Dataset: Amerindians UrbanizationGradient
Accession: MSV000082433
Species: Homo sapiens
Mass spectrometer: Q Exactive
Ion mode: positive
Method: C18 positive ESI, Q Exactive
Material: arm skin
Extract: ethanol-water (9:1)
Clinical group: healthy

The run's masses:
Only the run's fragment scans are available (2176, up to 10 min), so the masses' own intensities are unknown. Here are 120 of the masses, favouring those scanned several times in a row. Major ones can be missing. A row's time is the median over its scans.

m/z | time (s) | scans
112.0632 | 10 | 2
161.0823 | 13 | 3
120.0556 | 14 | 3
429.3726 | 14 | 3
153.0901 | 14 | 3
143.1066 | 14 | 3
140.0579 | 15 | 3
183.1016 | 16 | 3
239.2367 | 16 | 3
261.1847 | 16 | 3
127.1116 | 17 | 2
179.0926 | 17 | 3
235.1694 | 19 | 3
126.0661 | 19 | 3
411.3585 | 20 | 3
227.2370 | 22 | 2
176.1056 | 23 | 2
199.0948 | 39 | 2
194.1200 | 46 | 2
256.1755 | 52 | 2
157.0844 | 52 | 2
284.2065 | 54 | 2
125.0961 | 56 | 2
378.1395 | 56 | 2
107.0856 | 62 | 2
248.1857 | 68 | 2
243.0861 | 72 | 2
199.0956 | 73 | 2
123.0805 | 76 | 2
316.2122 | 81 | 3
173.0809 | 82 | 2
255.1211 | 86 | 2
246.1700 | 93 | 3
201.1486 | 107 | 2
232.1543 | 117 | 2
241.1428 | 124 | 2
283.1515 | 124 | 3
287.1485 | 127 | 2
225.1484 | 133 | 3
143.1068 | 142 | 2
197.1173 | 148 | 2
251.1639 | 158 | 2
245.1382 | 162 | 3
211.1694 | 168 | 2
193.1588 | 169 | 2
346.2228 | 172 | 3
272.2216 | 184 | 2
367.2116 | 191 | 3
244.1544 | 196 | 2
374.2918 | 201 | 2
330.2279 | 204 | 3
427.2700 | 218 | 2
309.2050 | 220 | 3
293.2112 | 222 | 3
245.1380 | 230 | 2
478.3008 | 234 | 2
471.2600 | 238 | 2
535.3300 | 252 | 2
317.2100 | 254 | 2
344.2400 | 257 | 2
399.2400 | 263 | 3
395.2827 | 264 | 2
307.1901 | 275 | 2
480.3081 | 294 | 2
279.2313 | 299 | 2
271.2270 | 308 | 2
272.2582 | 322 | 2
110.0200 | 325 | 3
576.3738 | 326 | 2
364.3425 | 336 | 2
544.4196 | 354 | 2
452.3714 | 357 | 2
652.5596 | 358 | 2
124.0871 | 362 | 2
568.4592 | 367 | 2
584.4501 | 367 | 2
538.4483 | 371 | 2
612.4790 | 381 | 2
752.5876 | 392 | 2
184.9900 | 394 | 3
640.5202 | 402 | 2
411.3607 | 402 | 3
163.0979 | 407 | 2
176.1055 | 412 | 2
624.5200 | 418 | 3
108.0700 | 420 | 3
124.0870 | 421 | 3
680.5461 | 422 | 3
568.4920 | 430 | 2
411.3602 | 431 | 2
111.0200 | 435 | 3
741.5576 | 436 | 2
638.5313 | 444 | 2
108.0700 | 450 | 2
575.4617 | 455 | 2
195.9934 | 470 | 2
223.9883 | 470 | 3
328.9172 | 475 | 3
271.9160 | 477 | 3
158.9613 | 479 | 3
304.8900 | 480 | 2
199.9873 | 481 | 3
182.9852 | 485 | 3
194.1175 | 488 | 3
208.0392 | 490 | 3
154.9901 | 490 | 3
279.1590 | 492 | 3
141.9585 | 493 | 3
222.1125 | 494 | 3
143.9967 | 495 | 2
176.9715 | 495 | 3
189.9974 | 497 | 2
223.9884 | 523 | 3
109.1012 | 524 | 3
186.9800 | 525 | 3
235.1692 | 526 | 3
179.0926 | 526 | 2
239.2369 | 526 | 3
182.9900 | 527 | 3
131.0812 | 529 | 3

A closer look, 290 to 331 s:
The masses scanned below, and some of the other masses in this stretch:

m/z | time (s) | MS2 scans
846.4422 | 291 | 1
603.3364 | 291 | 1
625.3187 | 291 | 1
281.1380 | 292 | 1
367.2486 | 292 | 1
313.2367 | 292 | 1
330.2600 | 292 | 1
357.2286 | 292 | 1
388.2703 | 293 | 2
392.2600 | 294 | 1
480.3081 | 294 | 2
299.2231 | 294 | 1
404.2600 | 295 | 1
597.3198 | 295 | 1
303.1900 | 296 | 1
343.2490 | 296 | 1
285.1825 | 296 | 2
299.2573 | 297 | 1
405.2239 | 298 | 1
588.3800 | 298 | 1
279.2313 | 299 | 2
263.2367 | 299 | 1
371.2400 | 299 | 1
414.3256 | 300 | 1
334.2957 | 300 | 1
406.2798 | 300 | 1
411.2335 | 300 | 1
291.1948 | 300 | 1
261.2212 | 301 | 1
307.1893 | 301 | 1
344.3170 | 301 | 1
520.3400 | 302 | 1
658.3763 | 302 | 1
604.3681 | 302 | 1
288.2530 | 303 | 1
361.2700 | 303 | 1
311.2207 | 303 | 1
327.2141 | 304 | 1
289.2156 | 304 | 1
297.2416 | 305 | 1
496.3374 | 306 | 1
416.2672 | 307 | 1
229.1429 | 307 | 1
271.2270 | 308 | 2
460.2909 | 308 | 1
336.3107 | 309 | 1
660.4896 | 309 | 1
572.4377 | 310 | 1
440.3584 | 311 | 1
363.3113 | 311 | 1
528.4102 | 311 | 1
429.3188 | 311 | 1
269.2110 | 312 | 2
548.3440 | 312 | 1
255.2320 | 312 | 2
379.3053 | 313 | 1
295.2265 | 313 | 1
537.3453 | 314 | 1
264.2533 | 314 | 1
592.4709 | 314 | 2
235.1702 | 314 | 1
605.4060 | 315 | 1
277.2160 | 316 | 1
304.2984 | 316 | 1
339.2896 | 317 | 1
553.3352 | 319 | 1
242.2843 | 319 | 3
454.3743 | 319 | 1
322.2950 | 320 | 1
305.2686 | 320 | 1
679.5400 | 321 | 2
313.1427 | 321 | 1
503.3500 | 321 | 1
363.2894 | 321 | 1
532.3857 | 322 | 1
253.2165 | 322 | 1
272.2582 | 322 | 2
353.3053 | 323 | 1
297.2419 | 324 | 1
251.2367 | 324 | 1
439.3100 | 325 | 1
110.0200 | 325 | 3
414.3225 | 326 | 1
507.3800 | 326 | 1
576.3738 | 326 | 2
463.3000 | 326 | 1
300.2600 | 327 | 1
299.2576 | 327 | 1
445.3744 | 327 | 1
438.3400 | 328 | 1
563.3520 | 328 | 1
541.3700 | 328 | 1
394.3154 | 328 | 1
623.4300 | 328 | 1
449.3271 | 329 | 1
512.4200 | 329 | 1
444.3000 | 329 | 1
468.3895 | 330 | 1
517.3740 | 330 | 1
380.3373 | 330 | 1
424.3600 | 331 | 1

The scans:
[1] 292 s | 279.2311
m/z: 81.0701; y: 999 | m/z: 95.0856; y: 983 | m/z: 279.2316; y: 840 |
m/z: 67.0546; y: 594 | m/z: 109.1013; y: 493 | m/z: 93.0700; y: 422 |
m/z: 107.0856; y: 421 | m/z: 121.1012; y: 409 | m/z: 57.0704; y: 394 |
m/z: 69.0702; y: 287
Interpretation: Ion formula C18H31O2+; adduct and structure open. Likely class: Fatty Acyls.
Annotated peaks: 57.0704: C4H9+ | 67.0546: C5H7+ | 69.0702: C5H9+ | 81.0701: C6H9+ | 93.0700: C7H9+ | 95.0856: C7H11+ | 107.0856: C8H11+ | 109.1013: C8H13+ | 279.2316: C18H31O2+ precursor

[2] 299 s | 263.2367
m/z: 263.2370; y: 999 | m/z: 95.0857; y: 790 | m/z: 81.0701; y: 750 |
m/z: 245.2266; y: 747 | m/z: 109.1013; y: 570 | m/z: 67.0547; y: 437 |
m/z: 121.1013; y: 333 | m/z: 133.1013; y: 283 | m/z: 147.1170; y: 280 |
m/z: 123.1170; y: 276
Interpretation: Ion formula C18H31O+; adduct and structure open. Likely class: Fatty Acyls.
Annotated peaks: 67.0547: C5H7+ | 81.0701: C6H9+ | 95.0857: C7H11+ | 109.1013: C8H13+ | 123.1170: C9H15+ | 147.1170: C11H15+ | 245.2266: C18H29+ | 263.2370: C18H31O+ precursor

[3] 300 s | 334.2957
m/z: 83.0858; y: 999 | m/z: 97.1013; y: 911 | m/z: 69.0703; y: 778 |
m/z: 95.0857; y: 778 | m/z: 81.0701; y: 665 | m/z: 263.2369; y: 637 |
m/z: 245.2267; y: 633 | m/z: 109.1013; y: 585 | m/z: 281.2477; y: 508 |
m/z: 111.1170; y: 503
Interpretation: Formula C18H36O4, ion [M+NH4]+. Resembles 9,10-Dihydroxystearic acid (CCCCCCCCC(O)C(O)CCCCCCCC(=O)O) but not peak for peak; possibly an isomer. Lipid shorthand: FA 18:0;O2. The spectrum does not place double bonds or branches. Belongs to Lipids and lipid-like molecules / Fatty Acyls.
Annotated peaks: 69.0703: C5H9+ | 81.0701: C6H9+ | 83.0858: C6H11+ | 95.0857: C7H11+ | 97.1013: C7H13+ | 109.1013: C8H13+ | 245.2267: C18H29+ | 263.2369: C18H31O+ | 281.2477: C18H33O2+

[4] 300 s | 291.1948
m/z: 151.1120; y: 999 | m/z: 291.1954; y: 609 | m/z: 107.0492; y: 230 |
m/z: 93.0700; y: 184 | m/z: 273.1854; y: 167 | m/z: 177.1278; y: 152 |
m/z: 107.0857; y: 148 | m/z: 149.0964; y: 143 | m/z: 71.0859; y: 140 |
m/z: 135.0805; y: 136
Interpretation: Ion formula C18H27O3+; adduct and structure open.
Annotated peaks: 71.0859: C5H11+ | 93.0700: C7H9+ | 107.0492: C7H7O+ | 107.0857: C8H11+ | 135.0805: C9H11O+ | 149.0964: C10H13O+ | 151.1120: C10H15O+ | 177.1278: C12H17O+ | 273.1854: C18H25O2+ | 291.1954: C18H27O3+ precursor

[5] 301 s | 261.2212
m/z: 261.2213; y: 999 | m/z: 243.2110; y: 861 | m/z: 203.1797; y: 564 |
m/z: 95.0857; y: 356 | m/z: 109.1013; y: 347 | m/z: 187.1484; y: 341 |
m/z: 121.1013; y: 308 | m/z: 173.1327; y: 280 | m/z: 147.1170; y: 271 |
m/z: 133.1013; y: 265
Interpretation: Ion formula C18H29O+; adduct and structure open.
Annotated peaks: 95.0857: C7H11+ | 109.1013: C8H13+ | 147.1170: C11H15+ | 173.1327: C13H17+ | 187.1484: C14H19+ | 203.1797: C15H23+ | 243.2110: C18H27+ | 261.2213: C18H29O+ precursor

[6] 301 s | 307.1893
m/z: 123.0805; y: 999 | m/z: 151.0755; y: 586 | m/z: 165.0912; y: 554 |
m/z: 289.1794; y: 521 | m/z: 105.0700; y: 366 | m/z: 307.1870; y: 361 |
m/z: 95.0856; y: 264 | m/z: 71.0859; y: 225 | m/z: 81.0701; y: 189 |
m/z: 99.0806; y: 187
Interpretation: Ion formula C18H27O4+; adduct and structure open.
Annotated peaks: 71.0859: C5H11+ | 81.0701: C6H9+ | 95.0856: C7H11+ | 99.0806: C6H11O+ | 105.0700: C8H9+ | 151.0755: C9H11O2+ | 165.0912: C10H13O2+ | 289.1794: C18H25O3+

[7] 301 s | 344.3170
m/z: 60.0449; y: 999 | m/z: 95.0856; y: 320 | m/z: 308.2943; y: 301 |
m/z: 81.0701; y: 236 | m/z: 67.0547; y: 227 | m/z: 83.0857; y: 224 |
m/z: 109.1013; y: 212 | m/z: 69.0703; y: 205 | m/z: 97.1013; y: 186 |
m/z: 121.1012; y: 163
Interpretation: Likely formula C20H41NO3 ([M+H]+, ion C20H42NO3+).
Annotated peaks: 60.0449: C2H6NO+ | 67.0547: C5H7+ | 69.0703: C5H9+ | 81.0701: C6H9+ | 83.0857: C6H11+ | 95.0856: C7H11+ | 97.1013: C7H13+ | 109.1013: C8H13+ | 308.2943: C20H38NO+

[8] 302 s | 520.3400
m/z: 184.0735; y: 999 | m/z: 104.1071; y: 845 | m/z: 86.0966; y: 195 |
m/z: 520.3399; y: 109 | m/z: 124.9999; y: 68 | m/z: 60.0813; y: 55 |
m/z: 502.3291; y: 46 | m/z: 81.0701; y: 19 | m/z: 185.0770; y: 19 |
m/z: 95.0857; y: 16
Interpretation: lysophosphatidylcholine; LPC 18:2; C26H50NO7P; [M+H]+.
Annotated peaks: 60.0813: C3H10N+ | 86.0966: C5H12N+ | 104.1071: C5H14NO+ | 124.9999: C2H6O4P+ | 184.0735: C5H15NO4P+ | 502.3291: C26H49NO6P+ | 520.3399: C26H51NO7P+ precursor

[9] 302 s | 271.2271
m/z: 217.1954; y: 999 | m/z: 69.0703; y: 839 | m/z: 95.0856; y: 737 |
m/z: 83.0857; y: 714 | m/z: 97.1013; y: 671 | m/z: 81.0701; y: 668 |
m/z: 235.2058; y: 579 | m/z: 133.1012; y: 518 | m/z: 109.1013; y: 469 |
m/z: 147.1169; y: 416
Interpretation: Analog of 16-hydroxypalmitic acid (O=C(O)CCCCCCCCCCCCCCCO); mass difference -2.0157, -H2. Ion C16H31O3+, neutral C16H30O3. Reads as two fewer hydrogens (one more ring or double bond). The formula is firmer than the structure.
Annotated peaks: 69.0703: C5H9+ | 81.0701: C6H9+ | 83.0857: C6H11+ | 95.0856: C7H11+ | 97.1013: C7H13+ | 109.1013: C8H13+ | 147.1169: C11H15+ | 217.1954: C16H25+ | 235.2058: C16H27O+

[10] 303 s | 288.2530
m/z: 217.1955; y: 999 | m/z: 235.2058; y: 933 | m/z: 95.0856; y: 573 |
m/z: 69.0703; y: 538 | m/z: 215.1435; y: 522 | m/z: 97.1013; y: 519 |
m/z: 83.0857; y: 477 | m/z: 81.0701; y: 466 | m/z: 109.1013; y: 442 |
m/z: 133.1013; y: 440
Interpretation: Likely formula C16H30O3 ([M+NH4]+, ion C16H34NO3+).
Annotated peaks: 69.0703: C5H9+ | 81.0701: C6H9+ | 83.0857: C6H11+ | 95.0856: C7H11+ | 97.1013: C7H13+ | 109.1013: C8H13+ | 217.1955: C16H25+ | 235.2058: C16H27O+

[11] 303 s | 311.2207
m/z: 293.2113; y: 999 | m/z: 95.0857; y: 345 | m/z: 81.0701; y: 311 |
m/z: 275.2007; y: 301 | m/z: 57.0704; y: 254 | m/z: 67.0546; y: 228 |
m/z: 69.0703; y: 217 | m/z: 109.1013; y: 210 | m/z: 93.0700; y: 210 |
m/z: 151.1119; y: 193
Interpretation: Ion formula C18H31O4+; adduct and structure open.
Annotated peaks: 57.0704: C4H9+ | 67.0546: C5H7+ | 69.0703: C5H9+ | 81.0701: C6H9+ | 93.0700: C7H9+ | 95.0857: C7H11+ | 109.1013: C8H13+ | 151.1119: C10H15O+ | 275.2007: C18H27O2+ | 293.2113: C18H29O3+

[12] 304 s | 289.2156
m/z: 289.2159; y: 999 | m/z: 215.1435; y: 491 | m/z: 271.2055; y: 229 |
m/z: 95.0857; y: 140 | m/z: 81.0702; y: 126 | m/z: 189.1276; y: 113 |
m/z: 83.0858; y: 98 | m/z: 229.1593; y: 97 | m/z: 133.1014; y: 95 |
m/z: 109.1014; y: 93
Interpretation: Ion formula C19H29O2+; adduct and structure open.
Annotated peaks: 81.0702: C6H9+ | 83.0858: C6H11+ | 95.0857: C7H11+ | 109.1014: C8H13+ | 189.1276: C13H17O+ | 215.1435: C15H19O+ | 229.1593: C16H21O+ | 271.2055: C19H27O+ | 289.2159: C19H29O2+ precursor

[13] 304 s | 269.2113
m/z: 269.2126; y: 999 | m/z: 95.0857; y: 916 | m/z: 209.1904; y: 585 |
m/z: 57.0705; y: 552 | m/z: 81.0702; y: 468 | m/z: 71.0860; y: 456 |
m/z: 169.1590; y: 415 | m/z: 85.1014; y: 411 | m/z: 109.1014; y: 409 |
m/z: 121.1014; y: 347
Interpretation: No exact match. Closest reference: 8-hydroxy-8-(3-octyloxiran-2-yl)octanoic acid, CCCCCCCCC1OC1C(O)CCCCCCC(=O)O ([M+H-H2O]+ 297.2424), shifted by -28.0313 (-C2H4). That gives C16H29O3+. The link is tentative.
Annotated peaks: 57.0705: C4H9+ | 71.0860: C5H11+ | 81.0702: C6H9+ | 85.1014: C6H13+ | 95.0857: C7H11+ | 109.1014: C8H13+ | 269.2126: C16H29O3+ precursor

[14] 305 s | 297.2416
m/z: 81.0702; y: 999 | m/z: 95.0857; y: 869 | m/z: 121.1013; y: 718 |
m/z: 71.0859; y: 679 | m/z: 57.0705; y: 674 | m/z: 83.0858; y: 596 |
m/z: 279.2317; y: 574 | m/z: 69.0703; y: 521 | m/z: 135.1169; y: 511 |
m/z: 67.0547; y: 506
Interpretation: Ion formula C18H33O3+; adduct and structure open.
Annotated peaks: 57.0705: C4H9+ | 67.0547: C5H7+ | 69.0703: C5H9+ | 71.0859: C5H11+ | 81.0702: C6H9+ | 83.0858: C6H11+ | 95.0857: C7H11+ | 135.1169: C10H15+ | 279.2317: C18H31O2+

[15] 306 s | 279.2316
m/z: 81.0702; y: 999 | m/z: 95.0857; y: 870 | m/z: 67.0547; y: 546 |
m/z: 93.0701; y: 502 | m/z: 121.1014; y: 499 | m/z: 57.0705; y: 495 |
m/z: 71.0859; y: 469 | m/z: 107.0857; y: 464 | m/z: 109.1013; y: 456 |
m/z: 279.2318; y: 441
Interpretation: Ion formula C18H31O2+; adduct and structure open. Likely class: Fatty Acyls.
Annotated peaks: 57.0705: C4H9+ | 67.0547: C5H7+ | 71.0859: C5H11+ | 81.0702: C6H9+ | 93.0701: C7H9+ | 95.0857: C7H11+ | 107.0857: C8H11+ | 109.1013: C8H13+ | 279.2318: C18H31O2+ precursor

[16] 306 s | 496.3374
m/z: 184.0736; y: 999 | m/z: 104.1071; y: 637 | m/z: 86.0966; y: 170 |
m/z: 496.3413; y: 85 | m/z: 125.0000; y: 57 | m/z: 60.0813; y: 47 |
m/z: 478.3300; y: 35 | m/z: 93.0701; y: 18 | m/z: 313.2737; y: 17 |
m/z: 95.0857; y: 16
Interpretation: Ion formula C24H51NO7P+; adduct and structure open. Likely class: Glycerophospholipids.
Annotated peaks: 60.0813: C3H10N+ | 86.0966: C5H12N+ | 104.1071: C5H14NO+ | 125.0000: C2H6O4P+ | 184.0736: C5H15NO4P+ | 496.3413: C24H51NO7P+ precursor

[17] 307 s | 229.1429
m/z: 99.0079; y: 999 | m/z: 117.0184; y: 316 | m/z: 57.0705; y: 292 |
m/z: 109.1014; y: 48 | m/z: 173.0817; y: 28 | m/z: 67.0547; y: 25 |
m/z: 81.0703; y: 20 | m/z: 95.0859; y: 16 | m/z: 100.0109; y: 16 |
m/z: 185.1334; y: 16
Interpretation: Likely formula C12H20O4 ([M+H]+, ion C12H21O4+). Likely class: Fatty Acyls.
Annotated peaks: 57.0705: C4H9+ | 99.0079: C4H3O3+ | 109.1014: C8H13+ | 117.0184: C4H5O4+

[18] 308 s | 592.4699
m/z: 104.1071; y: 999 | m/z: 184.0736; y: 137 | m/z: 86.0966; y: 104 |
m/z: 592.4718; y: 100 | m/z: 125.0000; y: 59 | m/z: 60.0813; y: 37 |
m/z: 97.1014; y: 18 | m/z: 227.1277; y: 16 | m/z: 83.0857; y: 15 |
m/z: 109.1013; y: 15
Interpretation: LPC O-24:1, C32H66NO6P, [M+H]+ (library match). Double-bond position and branching are not determined. Belongs to ether lysophosphatidylcholine.
Annotated peaks: 86.0966: C5H12N+ | 97.1014: C7H13+ | 104.1071: C5H14NO+ | 125.0000: C2H6O4P+ | 184.0736: C5H15NO4P+ | 592.4718: C32H67NO6P+ precursor

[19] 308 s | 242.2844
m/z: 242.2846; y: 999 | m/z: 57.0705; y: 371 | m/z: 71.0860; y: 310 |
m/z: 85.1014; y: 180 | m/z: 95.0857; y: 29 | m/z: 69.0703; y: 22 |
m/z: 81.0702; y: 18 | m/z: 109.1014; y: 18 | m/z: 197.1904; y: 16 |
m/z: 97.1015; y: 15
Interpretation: Ion formula C16H36N+; adduct and structure open.
Annotated peaks: 57.0705: C4H9+ | 69.0703: C5H9+ | 71.0860: C5H11+ | 85.1014: C6H13+ | 242.2846: C16H36N+ precursor

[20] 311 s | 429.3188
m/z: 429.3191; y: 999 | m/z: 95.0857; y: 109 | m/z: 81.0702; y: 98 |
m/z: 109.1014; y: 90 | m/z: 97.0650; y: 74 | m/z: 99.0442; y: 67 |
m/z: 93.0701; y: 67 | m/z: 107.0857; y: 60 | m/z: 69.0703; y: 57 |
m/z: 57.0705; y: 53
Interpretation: Ion formula probably C22H46NaO6+. A better scan would help confirm this.
Annotated peaks: 57.0705: C4H9+ | 69.0703: C5H9+ | 81.0702: C6H9+ | 93.0701: C7H9+ | 95.0857: C7H11+ | 97.0650: C6H9O+ | 99.0442: C5H7O2+ | 107.0857: C8H11+ | 109.1014: C8H13+ | 429.3191: C22H46NaO6+ precursor

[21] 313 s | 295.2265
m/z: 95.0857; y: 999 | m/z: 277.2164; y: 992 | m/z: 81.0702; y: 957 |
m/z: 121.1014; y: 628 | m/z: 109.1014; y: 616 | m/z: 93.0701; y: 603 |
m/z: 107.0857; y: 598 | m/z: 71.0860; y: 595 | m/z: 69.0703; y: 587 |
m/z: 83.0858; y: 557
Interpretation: Ion formula C18H31O3+; adduct and structure open.
Annotated peaks: 69.0703: C5H9+ | 71.0860: C5H11+ | 81.0702: C6H9+ | 83.0858: C6H11+ | 93.0701: C7H9+ | 95.0857: C7H11+ | 107.0857: C8H11+ | 109.1014: C8H13+ | 277.2164: C18H29O2+

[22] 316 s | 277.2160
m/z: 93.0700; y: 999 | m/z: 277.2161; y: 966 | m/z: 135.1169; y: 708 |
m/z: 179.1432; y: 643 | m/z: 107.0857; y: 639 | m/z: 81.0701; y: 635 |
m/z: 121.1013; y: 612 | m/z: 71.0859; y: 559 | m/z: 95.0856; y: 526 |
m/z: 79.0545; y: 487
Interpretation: Ion formula C18H29O2+; adduct and structure open.
Annotated peaks: 71.0859: C5H11+ | 79.0545: C6H7+ | 81.0701: C6H9+ | 93.0700: C7H9+ | 95.0856: C7H11+ | 107.0857: C8H11+ | 135.1169: C10H15+ | 179.1432: C12H19O+ | 277.2161: C18H29O2+ precursor

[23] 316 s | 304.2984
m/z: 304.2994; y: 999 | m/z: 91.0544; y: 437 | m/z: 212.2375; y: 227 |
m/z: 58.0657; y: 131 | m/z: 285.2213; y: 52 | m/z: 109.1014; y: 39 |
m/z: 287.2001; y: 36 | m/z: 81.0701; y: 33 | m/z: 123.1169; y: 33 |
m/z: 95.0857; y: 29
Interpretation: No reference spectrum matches. No formula scored well. Fragments with one fitting formula: 123.1169 C9H15+, 109.1014 C8H13+, 95.0857 C7H11+, 91.0544 C7H7+, 81.0701 C6H9+, 58.0657 C3H8N+. Possible markers: 91.0544 (benzyl or tropylium).

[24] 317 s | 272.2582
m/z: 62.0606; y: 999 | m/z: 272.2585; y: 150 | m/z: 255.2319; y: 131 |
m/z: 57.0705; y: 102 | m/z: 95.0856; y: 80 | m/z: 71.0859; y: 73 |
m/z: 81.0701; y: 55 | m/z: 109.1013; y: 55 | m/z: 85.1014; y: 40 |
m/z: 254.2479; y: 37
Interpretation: Myristoyl Ethanolamide, C16H33NO2, [M+H]+, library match (level 2). SMILES CCCCCCCCCCCCCC(=O)NCCO Lipid shorthand: NAE 14:0. Chain, branch and double-bond positions are not determined. Compound class: Organic nitrogen compounds / Organonitrogen compounds.
Annotated peaks: 57.0705: C4H9+ | 62.0606: C2H8NO+ | 71.0859: C5H11+ | 81.0701: C6H9+ | 85.1014: C6H13+ | 95.0856: C7H11+ | 254.2479: C16H32NO+ | 272.2585: C16H34NO2+ precursor

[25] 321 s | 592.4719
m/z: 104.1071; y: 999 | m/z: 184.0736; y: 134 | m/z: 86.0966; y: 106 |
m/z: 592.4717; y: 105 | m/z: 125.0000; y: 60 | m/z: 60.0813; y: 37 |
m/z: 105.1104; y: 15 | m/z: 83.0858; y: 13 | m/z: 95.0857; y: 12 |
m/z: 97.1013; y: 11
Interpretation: [M+H]+ of LPC O-24:1, C32H66NO6P; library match, given at the level the spectrum supports. Belongs to ether lysophosphatidylcholine.
Annotated peaks: 86.0966: C5H12N+ | 97.1013: C7H13+ | 104.1071: C5H14NO+ | 125.0000: C2H6O4P+ | 184.0736: C5H15NO4P+ | 592.4717: C32H67NO6P+ precursor

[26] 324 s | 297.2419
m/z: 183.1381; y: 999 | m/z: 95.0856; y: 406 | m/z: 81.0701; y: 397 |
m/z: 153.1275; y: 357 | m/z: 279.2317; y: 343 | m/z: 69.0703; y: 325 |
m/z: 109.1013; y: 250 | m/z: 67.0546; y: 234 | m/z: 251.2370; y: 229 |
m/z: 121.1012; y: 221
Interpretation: Ion formula C18H33O3+; adduct and structure open.
Annotated peaks: 67.0546: C5H7+ | 69.0703: C5H9+ | 81.0701: C6H9+ | 95.0856: C7H11+ | 109.1013: C8H13+ | 153.1275: C10H17O+ | 183.1381: C11H19O2+ | 251.2370: C17H31O+ | 279.2317: C18H31O2+

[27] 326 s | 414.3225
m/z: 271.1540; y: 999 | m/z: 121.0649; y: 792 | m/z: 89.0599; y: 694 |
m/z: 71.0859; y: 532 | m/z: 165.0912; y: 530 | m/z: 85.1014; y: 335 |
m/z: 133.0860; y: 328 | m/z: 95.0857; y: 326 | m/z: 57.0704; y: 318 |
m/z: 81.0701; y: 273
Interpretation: Ion formula probably C23H44NO5+. A better scan would help confirm this.
Annotated peaks: 57.0704: C4H9+ | 71.0859: C5H11+ | 81.0701: C6H9+ | 85.1014: C6H13+ | 95.0857: C7H11+ | 121.0649: C8H9O+ | 165.0912: C10H13O2+ | 271.1540: C14H23O5+

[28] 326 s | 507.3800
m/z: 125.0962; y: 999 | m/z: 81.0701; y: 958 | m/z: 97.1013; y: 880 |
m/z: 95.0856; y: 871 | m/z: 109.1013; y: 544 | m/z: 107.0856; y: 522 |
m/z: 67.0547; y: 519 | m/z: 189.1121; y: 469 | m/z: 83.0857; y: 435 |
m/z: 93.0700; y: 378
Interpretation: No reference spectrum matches. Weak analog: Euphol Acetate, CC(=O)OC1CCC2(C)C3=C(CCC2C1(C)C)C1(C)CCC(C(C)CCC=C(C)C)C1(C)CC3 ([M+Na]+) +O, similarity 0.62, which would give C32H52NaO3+. Formula candidates: C27H56O6P+, score 0.21. Fragments with one fitting formula: 109.1013 C8H13+, 107.0856 C8H11+, 97.1013 C7H13+, 95.0856 C7H11+, 93.0700 C7H9+, 83.0857 C6H11+, 81.0701 C6H9+, 67.0547 C5H7+.

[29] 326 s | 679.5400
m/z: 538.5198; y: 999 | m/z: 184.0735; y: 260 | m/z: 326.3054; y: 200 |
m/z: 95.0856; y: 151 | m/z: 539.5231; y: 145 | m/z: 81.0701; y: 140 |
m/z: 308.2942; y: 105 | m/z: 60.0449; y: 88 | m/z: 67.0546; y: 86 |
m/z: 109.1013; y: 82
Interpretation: Ion formula C36H76N2O7P+; adduct and structure open. Likely class: Organic phosphoric acids and derivatives.
Annotated peaks: 60.0449: C2H6NO+ | 67.0546: C5H7+ | 81.0701: C6H9+ | 95.0856: C7H11+ | 109.1013: C8H13+ | 184.0735: C5H15NO4P+ | 308.2942: C20H38NO+ | 326.3054: C20H40NO2+ | 538.5198: C34H68NO3+

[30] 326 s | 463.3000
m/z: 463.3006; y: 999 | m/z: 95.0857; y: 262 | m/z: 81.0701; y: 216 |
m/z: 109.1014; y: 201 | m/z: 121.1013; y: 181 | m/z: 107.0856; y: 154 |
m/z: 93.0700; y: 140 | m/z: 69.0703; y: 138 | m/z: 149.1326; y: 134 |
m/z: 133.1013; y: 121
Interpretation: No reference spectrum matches. Formula candidates: C34H39O+, score 0.59; C26H43N2O3S+, score 0.11. Assuming C34H39O+: fragment formulas: 149.1326 C11H17+, 109.1014 C8H13+, 107.0856 C8H11+, 95.0857 C7H11+, 93.0700 C7H9+, 81.0701 C6H9+, 69.0703 C5H9+.

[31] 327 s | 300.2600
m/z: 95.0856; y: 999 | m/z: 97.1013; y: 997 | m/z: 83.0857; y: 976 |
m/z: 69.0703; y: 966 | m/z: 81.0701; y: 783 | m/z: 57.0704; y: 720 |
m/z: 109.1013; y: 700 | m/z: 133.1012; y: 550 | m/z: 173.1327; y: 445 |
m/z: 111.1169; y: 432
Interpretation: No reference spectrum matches. No formula scored well. Fragments with one fitting formula: 97.1013 C7H13+, 95.0856 C7H11+, 83.0857 C6H11+, 81.0701 C6H9+, 69.0703 C5H9+, 57.0704 C4H9+.

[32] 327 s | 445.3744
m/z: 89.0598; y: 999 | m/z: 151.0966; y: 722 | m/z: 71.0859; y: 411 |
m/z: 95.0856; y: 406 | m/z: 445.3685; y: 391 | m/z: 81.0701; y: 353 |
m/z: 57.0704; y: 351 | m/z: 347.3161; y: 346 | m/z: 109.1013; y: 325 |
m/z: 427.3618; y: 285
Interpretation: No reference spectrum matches. No formula scored well. Fragments with one fitting formula: 151.0966 C6H15O4+, 109.1013 C8H13+, 95.0856 C7H11+, 89.0598 C4H9O2+, 81.0701 C6H9+, 71.0859 C5H11+, 57.0704 C4H9+. Possible markers: 89.0598 (polyethylene glycol unit).

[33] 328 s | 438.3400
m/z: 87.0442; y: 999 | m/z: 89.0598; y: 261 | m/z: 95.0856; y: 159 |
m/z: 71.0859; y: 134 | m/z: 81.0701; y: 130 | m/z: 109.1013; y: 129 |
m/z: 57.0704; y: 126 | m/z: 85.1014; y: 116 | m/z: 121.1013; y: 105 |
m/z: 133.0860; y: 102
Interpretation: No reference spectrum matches. No formula scored well. Fragments with one fitting formula: 109.1013 C8H13+, 95.0856 C7H11+, 89.0598 C4H9O2+, 87.0442 C4H7O2+, 85.1014 C6H13+, 81.0701 C6H9+, 71.0859 C5H11+, 57.0704 C4H9+. Possible markers: 89.0598 (polyethylene glycol unit).

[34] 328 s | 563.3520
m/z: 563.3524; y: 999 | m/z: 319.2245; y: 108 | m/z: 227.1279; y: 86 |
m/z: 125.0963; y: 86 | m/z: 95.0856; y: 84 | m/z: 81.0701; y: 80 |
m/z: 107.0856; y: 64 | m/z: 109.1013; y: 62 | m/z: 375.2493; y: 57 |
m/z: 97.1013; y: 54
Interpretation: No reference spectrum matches. No formula scored well. Fragments with one fitting formula: 109.1013 C8H13+, 107.0856 C8H11+, 97.1013 C7H13+, 95.0856 C7H11+, 81.0701 C6H9+.

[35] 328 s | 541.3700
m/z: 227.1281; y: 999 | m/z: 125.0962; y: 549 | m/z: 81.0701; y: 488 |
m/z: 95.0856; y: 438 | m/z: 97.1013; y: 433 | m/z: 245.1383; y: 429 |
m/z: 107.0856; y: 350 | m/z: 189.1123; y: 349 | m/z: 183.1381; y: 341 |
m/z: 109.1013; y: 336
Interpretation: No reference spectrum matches. Formula candidates: C28H54NaO8+, score 0.16. Fragments with one fitting formula: 109.1013 C8H13+, 107.0856 C8H11+, 97.1013 C7H13+, 95.0856 C7H11+, 81.0701 C6H9+.

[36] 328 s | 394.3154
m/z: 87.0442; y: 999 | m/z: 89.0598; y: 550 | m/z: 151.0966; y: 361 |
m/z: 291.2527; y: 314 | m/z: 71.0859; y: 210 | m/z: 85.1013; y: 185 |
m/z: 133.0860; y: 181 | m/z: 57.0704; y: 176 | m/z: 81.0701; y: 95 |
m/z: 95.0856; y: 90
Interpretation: Ion formula probably C20H44NO6+.
Annotated peaks: 57.0704: C4H9+ | 71.0859: C5H11+ | 81.0701: C6H9+ | 85.1013: C6H13+ | 87.0442: C4H7O2+ | 89.0598: C4H9O2+ | 95.0856: C7H11+ | 151.0966: C6H15O4+ | 291.2527: C16H35O4+
Structure candidates for C20H40O6 [M+NH4]+, most likely first: methyl 3-[2-[2-(2-decoxyethoxy)ethoxy]ethoxy]propanoate, CCCCCCCCCCOCCOCCOCCOCCC(=O)OC: 0.27 | 4-[2-[2-(2-decoxyethoxy)ethoxy]ethoxy]butanoic acid, CCCCCCCCCCOCCOCCOCCOCCCC(=O)O: 0.03 | something else: 0.70

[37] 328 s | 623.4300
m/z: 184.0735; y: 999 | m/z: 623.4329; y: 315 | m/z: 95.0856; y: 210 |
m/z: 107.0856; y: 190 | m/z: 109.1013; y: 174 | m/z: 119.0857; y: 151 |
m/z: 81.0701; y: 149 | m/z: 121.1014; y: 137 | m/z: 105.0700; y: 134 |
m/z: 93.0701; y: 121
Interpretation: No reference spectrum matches. No formula scored well. Fragments with one fitting formula: 119.0857 C9H11+, 109.1013 C8H13+, 107.0856 C8H11+, 105.0700 C8H9+, 95.0856 C7H11+, 93.0701 C7H9+, 81.0701 C6H9+.

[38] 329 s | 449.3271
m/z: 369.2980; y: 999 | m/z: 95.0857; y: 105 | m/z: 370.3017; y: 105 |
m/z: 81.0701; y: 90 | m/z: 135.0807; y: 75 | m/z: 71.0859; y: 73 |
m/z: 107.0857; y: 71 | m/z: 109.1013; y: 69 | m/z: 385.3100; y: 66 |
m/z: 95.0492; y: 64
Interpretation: Ion formula probably C27H45O5+. A better scan would help confirm this.

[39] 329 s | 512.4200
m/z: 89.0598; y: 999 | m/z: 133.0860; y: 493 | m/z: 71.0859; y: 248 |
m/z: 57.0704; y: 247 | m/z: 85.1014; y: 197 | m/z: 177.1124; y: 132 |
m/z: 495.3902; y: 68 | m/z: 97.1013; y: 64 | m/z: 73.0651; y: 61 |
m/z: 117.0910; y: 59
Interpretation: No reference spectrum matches. No formula scored well. Fragments with one fitting formula: 117.0910 C6H13O2+, 97.1013 C7H13+, 89.0598 C4H9O2+, 85.1014 C6H13+, 73.0651 C4H9O+, 71.0859 C5H11+, 57.0704 C4H9+. Possible markers: 89.0598 (polyethylene glycol unit).

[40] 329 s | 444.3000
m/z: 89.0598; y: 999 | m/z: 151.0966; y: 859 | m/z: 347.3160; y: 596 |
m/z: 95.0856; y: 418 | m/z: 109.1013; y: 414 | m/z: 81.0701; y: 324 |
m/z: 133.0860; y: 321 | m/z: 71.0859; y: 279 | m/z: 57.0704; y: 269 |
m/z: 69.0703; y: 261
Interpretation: [M+NH4]+ of C20H42O7S; a weak lead is 2-[2-(2-tetradecoxyethoxy)ethoxy]ethyl hydrogen sulfate, CCCCCCCCCCCCCCOCCOCCOCCOS(=O)(=O)O or something close to it.
Annotated peaks: 57.0704: C4H9+ | 69.0703: C5H9+ | 71.0859: C5H11+ | 81.0701: C6H9+ | 89.0598: C4H9O2+ | 95.0856: C7H11+ | 109.1013: C8H13+ | 151.0966: C6H15O4+ | 347.3160: C20H43O4+

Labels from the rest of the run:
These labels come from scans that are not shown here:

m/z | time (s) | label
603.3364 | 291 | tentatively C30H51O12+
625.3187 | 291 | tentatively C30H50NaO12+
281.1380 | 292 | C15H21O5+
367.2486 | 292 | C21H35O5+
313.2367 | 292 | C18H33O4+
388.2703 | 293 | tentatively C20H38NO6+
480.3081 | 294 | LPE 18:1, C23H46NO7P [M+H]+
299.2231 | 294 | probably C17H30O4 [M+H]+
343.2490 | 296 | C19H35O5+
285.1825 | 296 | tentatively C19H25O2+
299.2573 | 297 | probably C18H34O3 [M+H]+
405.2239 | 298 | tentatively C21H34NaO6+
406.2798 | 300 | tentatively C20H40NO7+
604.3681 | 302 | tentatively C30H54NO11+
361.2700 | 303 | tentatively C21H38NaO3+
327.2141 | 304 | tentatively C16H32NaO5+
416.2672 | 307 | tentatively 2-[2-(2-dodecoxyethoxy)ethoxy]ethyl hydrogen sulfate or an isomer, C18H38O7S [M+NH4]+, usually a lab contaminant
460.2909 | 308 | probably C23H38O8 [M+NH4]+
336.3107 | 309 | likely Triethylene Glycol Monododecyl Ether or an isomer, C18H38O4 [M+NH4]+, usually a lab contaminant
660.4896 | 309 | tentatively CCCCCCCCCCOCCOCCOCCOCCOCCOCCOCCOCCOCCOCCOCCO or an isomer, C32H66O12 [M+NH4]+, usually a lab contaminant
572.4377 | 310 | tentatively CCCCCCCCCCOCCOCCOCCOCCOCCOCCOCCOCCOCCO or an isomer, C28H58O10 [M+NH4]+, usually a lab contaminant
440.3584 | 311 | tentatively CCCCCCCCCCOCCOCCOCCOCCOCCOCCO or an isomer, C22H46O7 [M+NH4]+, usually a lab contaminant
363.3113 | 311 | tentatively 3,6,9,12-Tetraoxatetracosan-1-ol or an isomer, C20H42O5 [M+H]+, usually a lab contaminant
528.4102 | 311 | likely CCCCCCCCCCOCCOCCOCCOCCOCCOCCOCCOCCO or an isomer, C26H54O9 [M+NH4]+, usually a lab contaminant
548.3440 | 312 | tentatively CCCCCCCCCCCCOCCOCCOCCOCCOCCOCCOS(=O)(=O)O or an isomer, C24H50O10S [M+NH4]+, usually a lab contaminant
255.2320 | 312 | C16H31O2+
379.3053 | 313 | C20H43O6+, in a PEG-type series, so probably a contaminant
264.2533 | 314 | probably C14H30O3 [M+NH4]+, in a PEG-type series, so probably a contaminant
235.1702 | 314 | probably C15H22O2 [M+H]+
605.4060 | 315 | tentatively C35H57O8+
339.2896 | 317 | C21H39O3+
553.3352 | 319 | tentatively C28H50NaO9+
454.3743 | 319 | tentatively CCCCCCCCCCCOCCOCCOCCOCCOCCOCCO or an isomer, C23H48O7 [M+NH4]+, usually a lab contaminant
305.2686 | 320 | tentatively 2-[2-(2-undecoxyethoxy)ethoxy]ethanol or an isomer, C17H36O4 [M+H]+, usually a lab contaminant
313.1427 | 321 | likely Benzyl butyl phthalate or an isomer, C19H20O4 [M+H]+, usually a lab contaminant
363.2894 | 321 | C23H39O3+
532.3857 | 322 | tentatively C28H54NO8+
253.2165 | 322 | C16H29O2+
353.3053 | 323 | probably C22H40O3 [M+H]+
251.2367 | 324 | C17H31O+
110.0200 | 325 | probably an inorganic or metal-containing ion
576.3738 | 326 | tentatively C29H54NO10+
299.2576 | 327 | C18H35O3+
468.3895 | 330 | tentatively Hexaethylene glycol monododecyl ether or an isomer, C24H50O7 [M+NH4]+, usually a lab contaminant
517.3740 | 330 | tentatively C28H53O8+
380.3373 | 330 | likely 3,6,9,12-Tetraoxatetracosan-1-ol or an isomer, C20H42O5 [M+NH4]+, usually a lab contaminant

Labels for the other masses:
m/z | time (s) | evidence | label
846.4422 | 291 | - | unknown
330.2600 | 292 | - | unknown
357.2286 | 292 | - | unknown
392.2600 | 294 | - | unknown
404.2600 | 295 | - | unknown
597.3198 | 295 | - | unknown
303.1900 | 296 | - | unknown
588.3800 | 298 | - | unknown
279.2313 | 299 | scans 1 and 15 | C18H31O2+
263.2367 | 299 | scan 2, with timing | probably [M+H-2H2O]+ of the molecule that gives 299.2573 (C18H34O3)
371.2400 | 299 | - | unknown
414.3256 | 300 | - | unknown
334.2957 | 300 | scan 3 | tentatively 9,10-Dihydroxystearic acid or an isomer, C18H36O4 [M+NH4]+
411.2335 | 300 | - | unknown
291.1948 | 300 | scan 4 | C18H27O3+
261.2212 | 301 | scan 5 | C18H29O+
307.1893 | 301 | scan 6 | C18H27O4+
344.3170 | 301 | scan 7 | probably C20H41NO3 [M+H]+
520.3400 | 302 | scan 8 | LPC 18:2, C26H50NO7P [M+H]+
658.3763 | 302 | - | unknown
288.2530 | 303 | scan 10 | probably C16H30O3 [M+NH4]+
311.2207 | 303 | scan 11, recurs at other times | C18H31O4+ (perhaps background, or a peak's tail)
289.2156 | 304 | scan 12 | C19H29O2+
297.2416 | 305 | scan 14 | C18H33O3+
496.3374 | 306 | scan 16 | C24H51NO7P+
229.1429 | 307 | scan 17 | probably C12H20O4 [M+H]+
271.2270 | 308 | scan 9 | C16H31O3+
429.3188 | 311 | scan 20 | tentatively C22H46NaO6+
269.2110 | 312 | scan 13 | C16H29O3+
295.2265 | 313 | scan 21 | C18H31O3+
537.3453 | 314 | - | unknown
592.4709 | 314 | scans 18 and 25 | putatively LPC O-24:1, C32H66NO6P [M+H]+
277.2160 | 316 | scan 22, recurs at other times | C18H29O2+ (perhaps background, or a peak's tail)
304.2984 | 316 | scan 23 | unknown
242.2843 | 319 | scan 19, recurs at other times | C16H36N+ (perhaps background, or a peak's tail)
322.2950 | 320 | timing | probably [M+NH4]+ of the molecule that gives 305.2686 (tentatively 2-[2-(2-undecoxyethoxy)ethoxy]ethanol or an isomer), usually a lab contaminant
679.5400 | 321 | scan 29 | C36H76N2O7P+
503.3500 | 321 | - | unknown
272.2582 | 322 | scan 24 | putatively Myristoyl Ethanolamide or an isomer, C16H33NO2 [M+H]+
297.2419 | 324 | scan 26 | C18H33O3+
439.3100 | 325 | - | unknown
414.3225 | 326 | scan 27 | tentatively C23H44NO5+
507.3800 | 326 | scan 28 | unknown
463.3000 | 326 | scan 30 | unknown
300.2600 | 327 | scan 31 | unknown
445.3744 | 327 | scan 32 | unknown
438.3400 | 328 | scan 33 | unknown
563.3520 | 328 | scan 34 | unknown
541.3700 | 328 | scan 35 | unknown
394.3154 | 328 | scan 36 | tentatively C20H44NO6+
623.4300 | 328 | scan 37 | unknown
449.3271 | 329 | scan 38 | tentatively C27H45O5+
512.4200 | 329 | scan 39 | unknown
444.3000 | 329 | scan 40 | tentatively 2-[2-(2-tetradecoxyethoxy)ethoxy]ethyl hydrogen sulfate or an isomer, C20H42O7S [M+NH4]+, usually a lab contaminant
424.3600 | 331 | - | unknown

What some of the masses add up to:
- At 297 s, 2 masses probably come from one molecule, C18H34O3: 299.2573 [M+H]+ and 263.2367 [M+H-2H2O]+.
- At 320 s, 2 masses probably come from one molecule, tentatively 2-[2-(2-undecoxyethoxy)ethoxy]ethanol or an isomer (C17H36O4), usually a lab contaminant: 305.2686 [M+H]+ and 322.2950 [M+NH4]+.